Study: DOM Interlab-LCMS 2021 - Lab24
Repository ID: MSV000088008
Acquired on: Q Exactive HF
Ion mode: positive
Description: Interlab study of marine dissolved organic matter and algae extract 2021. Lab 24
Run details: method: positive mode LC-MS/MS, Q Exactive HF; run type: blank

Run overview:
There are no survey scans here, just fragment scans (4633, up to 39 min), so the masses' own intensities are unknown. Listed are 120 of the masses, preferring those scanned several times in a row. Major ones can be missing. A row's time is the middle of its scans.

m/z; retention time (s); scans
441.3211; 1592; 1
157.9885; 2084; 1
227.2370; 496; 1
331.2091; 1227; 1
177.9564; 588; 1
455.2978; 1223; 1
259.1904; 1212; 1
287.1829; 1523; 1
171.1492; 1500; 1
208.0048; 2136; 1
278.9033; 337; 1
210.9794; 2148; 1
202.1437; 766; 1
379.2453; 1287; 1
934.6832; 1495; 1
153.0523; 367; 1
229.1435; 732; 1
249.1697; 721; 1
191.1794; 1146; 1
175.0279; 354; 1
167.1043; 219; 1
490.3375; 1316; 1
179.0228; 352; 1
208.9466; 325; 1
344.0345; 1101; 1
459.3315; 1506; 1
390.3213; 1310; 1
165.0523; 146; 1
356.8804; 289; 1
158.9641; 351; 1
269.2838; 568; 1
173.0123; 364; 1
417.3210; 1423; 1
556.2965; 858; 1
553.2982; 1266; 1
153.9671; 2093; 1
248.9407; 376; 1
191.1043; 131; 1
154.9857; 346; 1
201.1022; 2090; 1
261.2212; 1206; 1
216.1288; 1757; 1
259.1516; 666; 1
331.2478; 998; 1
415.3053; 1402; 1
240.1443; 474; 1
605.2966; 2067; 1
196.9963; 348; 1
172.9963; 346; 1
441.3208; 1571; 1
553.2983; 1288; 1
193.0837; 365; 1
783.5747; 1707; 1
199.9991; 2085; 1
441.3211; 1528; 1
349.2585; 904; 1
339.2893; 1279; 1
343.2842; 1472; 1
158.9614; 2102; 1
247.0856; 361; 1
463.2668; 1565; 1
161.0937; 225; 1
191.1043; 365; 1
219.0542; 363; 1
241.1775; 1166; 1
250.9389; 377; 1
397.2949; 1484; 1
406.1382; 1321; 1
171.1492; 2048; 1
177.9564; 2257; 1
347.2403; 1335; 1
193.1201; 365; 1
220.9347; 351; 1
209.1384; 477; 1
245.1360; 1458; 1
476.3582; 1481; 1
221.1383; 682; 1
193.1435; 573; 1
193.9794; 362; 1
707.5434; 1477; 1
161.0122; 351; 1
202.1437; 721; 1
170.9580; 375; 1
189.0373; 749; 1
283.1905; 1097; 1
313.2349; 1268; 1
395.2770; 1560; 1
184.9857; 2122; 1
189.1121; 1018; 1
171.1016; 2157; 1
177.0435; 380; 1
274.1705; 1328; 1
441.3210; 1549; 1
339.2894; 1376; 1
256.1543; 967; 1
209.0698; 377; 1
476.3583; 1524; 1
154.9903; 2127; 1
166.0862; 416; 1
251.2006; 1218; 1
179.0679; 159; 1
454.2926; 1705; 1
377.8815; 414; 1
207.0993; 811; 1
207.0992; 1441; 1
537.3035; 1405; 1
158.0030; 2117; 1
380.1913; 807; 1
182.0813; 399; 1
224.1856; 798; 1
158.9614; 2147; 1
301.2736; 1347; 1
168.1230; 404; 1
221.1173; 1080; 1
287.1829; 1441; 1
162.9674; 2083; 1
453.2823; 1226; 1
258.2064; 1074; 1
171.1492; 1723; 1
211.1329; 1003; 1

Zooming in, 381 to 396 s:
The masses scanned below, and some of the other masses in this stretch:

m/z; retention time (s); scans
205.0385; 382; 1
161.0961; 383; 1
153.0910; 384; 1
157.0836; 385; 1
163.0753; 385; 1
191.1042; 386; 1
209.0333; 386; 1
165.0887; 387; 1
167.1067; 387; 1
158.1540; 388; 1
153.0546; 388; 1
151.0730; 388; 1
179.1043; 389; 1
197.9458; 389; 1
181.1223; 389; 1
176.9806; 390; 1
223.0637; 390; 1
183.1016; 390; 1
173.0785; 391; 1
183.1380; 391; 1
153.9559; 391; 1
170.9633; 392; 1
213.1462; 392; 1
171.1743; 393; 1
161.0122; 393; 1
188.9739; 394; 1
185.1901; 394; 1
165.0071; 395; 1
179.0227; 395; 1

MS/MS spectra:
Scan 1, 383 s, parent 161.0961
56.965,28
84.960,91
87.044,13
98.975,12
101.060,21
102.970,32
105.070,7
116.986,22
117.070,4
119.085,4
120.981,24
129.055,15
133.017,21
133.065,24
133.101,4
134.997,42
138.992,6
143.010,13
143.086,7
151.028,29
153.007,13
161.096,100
Ion formula C11H13O+; adduct and structure open. This scan alone may not settle the call. Much of the strong signal is not assigned to this ion.

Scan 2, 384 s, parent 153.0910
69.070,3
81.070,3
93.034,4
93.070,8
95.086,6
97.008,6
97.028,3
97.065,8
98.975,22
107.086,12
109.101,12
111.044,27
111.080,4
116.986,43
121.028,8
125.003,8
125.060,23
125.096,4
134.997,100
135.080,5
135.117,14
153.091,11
Ion formula C9H13O2+; adduct and structure open. This ion alone may not settle the call. Much of the strong signal is not assigned to this ion.

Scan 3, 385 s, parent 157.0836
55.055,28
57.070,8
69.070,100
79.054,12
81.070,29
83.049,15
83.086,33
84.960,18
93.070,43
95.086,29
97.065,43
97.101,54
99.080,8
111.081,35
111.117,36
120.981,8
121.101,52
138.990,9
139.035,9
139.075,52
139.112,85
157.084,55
C6H14NaO3+; most likely C6H14O3 as [M+Na]+. No structure assigned.

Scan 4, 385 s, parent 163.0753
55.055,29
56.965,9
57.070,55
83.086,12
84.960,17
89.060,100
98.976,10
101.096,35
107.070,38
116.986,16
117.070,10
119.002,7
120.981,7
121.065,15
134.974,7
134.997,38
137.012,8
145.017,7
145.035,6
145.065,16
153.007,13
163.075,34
Best ion formula, uncertain: C10H11O2+. This scan alone may not settle the call.

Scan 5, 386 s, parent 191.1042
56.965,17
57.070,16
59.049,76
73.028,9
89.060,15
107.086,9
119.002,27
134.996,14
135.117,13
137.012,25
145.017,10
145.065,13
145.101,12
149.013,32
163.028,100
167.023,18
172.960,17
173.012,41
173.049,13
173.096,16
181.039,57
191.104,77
Ion formula C10H16NaO2+; adduct and structure open. This ion alone may not settle the call.

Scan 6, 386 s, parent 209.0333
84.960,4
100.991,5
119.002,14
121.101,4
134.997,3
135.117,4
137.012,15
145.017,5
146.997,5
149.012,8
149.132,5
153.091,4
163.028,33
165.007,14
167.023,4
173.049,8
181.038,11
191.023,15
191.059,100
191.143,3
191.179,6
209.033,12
Likely metal adduct ion.

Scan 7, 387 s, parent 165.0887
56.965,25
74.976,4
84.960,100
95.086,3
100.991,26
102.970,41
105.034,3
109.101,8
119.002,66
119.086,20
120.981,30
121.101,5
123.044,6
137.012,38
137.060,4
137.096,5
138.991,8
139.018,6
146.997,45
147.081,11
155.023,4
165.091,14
Fragments with one fitting formula: 109.101 C8H13+.

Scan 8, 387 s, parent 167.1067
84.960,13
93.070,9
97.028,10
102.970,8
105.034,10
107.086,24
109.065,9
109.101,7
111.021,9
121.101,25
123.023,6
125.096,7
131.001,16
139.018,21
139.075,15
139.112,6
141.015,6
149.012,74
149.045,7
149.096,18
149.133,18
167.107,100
C10H15O2+; most likely C10H14O2 as [M+H]+. No structure assigned.

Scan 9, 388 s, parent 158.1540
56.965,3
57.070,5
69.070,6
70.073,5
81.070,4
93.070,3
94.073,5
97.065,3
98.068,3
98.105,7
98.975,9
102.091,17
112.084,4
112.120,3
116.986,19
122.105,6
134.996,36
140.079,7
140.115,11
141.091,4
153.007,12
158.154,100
Best ion formula, uncertain: C9H20NO+.

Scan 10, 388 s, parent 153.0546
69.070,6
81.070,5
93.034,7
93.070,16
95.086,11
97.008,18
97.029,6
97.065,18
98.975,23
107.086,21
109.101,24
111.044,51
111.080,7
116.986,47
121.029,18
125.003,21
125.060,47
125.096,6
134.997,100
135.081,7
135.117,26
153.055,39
Ion formula C8H9O3+; adduct and structure open.

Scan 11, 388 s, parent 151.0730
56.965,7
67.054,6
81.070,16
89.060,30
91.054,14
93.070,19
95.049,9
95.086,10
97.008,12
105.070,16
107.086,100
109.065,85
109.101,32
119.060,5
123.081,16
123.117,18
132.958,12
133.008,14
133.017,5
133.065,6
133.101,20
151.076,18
C9H11O2+; most likely C9H10O2 as [M+H]+. No structure assigned.
Peak formulas, by exact mass: 67.054: C5H7+ loss of C4H4O2 | 81.070: C6H9+ loss of C3H2O2 | 91.054: C7H7+ loss of C2H4O2 | 93.070: C7H9+ loss of C2H2O2 | 95.049: C6H7O+ loss of C3H4O | 95.086: C7H11+ loss of C2O2 | 105.070: C8H9+ loss of CH2O2 | 107.086: C8H11+ loss of CO2 | 109.065: C7H9O+ loss of C2H2O | 123.081: C8H11O+ loss of CO | 133.065: C9H9O+ loss of H2O | 151.076: precursor

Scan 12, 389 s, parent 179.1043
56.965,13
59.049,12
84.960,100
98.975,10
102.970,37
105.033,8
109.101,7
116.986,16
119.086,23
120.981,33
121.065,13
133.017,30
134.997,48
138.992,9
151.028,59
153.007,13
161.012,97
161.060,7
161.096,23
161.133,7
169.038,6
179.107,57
Ion formula C9H16NaO2+; adduct and structure open. This ion alone may not settle the call. Much of the strong signal is not assigned to this ion.

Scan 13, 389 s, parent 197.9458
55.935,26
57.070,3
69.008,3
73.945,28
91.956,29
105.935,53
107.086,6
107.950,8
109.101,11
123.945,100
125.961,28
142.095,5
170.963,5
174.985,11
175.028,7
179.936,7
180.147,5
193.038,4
Likely inorganic or metal-containing ion.

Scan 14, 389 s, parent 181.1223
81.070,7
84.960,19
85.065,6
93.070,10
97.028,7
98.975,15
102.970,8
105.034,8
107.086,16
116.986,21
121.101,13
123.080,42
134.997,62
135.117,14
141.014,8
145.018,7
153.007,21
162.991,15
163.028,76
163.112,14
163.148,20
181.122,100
C11H17O2+; most likely C11H16O2 as [M+H]+. No structure assigned.

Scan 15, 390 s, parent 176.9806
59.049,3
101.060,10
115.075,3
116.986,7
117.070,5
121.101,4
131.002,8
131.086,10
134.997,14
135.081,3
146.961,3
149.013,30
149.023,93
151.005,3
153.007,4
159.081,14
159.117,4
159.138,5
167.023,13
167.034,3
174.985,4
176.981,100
No annotation.

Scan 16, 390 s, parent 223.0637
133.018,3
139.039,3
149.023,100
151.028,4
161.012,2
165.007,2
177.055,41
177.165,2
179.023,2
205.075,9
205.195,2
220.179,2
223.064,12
Probably not a sample metabolite as such: calcium adduct ion, CaC10H15O3+.

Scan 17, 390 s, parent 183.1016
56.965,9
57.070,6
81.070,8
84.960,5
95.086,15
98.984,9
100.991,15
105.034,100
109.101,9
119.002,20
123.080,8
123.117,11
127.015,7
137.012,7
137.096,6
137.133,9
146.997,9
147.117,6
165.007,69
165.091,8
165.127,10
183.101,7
C10H15O3+; most likely C10H14O3 as [M+H]+. No structure assigned.
Peak formulas, by exact mass: 57.070: C4H9+ | 81.070: C6H9+ | 95.086: C7H11+ loss of C3H4O3 | 105.034: C7H5O+ | 109.101: C8H13+ loss of C2H2O3 | 123.080: C8H11O+ loss of C2H4O2 | 137.096: C9H13O+ loss of CH2O2 | 165.091: C10H13O2+ loss of H2O | 183.101: precursor

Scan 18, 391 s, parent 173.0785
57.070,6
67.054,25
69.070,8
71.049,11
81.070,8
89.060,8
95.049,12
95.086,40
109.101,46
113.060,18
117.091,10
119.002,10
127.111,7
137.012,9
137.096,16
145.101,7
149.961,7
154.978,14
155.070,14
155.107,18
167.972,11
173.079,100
C6H14NaO4+; most likely C6H14O4 as [M+Na]+. No structure assigned.

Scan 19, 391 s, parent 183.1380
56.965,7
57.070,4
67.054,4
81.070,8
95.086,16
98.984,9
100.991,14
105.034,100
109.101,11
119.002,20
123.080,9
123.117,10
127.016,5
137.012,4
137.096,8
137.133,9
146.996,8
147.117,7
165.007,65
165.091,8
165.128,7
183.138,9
C11H19O2+; most likely C11H18O2 as [M+H]+. No structure assigned. Much of the strong signal is not assigned to this ion.

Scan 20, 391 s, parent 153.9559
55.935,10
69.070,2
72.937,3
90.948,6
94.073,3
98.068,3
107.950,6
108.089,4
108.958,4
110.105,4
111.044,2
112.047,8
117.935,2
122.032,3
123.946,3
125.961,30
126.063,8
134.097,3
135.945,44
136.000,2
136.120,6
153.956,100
Probably not a sample metabolite as such: iron adduct ion, FeCH6O5+.

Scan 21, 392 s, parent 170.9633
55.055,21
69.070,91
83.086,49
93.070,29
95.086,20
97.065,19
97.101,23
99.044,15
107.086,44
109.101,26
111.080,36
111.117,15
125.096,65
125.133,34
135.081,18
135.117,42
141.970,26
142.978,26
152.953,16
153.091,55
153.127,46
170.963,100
Mass differences fit H2O to 152.953.

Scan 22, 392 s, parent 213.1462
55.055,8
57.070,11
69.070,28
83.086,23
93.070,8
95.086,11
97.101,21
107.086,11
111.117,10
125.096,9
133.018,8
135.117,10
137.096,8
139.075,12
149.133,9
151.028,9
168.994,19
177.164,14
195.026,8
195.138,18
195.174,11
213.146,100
C10H22NaO3+; most likely C10H22O3 as [M+Na]+. No structure assigned. This ion alone may not settle the call.
Peak formulas, by exact mass: 55.055: C4H7+ | 57.070: C4H9+ | 69.070: C5H9+ | 83.086: C6H11+ | 93.070: C7H9+ | 95.086: C7H11+ | 97.101: C7H13+ | 107.086: C8H11+ | 111.117: C8H15+ | 125.096: C8H13O+ | 135.117: C10H15+ | 213.146: precursor

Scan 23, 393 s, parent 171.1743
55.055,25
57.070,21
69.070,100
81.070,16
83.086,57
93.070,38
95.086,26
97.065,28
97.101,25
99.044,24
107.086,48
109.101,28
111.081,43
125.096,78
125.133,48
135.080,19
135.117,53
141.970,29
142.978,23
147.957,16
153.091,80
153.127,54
C11H23O+; most likely C11H22O as [M+H]+. No structure assigned.

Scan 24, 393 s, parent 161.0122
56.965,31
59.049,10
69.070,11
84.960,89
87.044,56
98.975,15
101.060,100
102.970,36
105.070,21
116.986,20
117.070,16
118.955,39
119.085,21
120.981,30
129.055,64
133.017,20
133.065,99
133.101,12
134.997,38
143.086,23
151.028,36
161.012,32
Probably not a sample metabolite as such: calcium adduct ion, CaC4H9O4+.

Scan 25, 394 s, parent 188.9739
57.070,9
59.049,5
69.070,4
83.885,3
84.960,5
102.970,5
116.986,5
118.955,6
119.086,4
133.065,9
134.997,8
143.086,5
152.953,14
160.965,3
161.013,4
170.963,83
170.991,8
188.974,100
Likely inorganic or metal-containing ion.

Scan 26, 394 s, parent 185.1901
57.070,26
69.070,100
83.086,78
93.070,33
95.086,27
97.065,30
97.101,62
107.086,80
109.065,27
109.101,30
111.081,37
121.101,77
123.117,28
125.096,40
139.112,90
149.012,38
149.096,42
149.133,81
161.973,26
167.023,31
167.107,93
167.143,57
C12H25O+; most likely C12H24O as [M+H]+. No structure assigned.

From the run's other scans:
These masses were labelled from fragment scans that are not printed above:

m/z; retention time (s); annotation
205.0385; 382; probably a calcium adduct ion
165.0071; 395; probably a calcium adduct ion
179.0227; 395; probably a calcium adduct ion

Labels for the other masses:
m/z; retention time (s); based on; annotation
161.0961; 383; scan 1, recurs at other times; probably C11H13O+ (the spectrum may be mixed) (perhaps background, or a peak's tail)
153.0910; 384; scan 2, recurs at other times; probably C9H13O2+ (the spectrum may be mixed) (perhaps background, or a peak's tail)
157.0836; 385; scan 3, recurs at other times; probably C6H14O3 [M+Na]+ (perhaps background, or a peak's tail)
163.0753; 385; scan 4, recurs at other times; tentatively C10H11O2+ (perhaps background, or a peak's tail)
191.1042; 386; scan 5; probably C10H16NaO2+
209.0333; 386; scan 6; probably a metal adduct ion
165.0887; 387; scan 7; unknown
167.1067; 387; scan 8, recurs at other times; probably C10H14O2 [M+H]+ (perhaps background, or a peak's tail)
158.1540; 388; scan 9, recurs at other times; tentatively C9H20NO+ (perhaps background, or a peak's tail)
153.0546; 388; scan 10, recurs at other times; probably C8H9O3+ (perhaps background, or a peak's tail)
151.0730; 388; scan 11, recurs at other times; probably C9H10O2 [M+H]+ (perhaps background, or a peak's tail)
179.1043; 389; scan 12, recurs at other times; probably C9H16NaO2+ (the spectrum may be mixed) (perhaps background, or a peak's tail)
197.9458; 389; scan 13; probably an inorganic or metal-containing ion
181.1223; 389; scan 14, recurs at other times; probably C11H16O2 [M+H]+ (perhaps background, or a peak's tail)
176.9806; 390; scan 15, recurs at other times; unknown (perhaps background, or a peak's tail)
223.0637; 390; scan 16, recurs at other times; probably a calcium adduct ion (perhaps background, or a peak's tail)
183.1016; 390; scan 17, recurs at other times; probably C10H14O3 [M+H]+ (perhaps background, or a peak's tail)
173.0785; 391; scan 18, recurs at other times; probably C6H14O4 [M+Na]+ (perhaps background, or a peak's tail)
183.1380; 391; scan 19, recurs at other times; probably C11H18O2 [M+H]+ (the spectrum may be mixed) (perhaps background, or a peak's tail)
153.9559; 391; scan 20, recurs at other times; probably an iron adduct ion (perhaps background, or a peak's tail)
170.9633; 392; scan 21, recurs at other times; unknown (perhaps background, or a peak's tail)
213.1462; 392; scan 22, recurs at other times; probably C10H22O3 [M+Na]+ (perhaps background, or a peak's tail)
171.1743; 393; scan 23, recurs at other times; probably C11H22O [M+H]+ (perhaps background, or a peak's tail)
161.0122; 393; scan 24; probably a calcium adduct ion
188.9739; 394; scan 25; probably an inorganic or metal-containing ion
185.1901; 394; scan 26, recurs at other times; probably C12H24O [M+H]+ (perhaps background, or a peak's tail)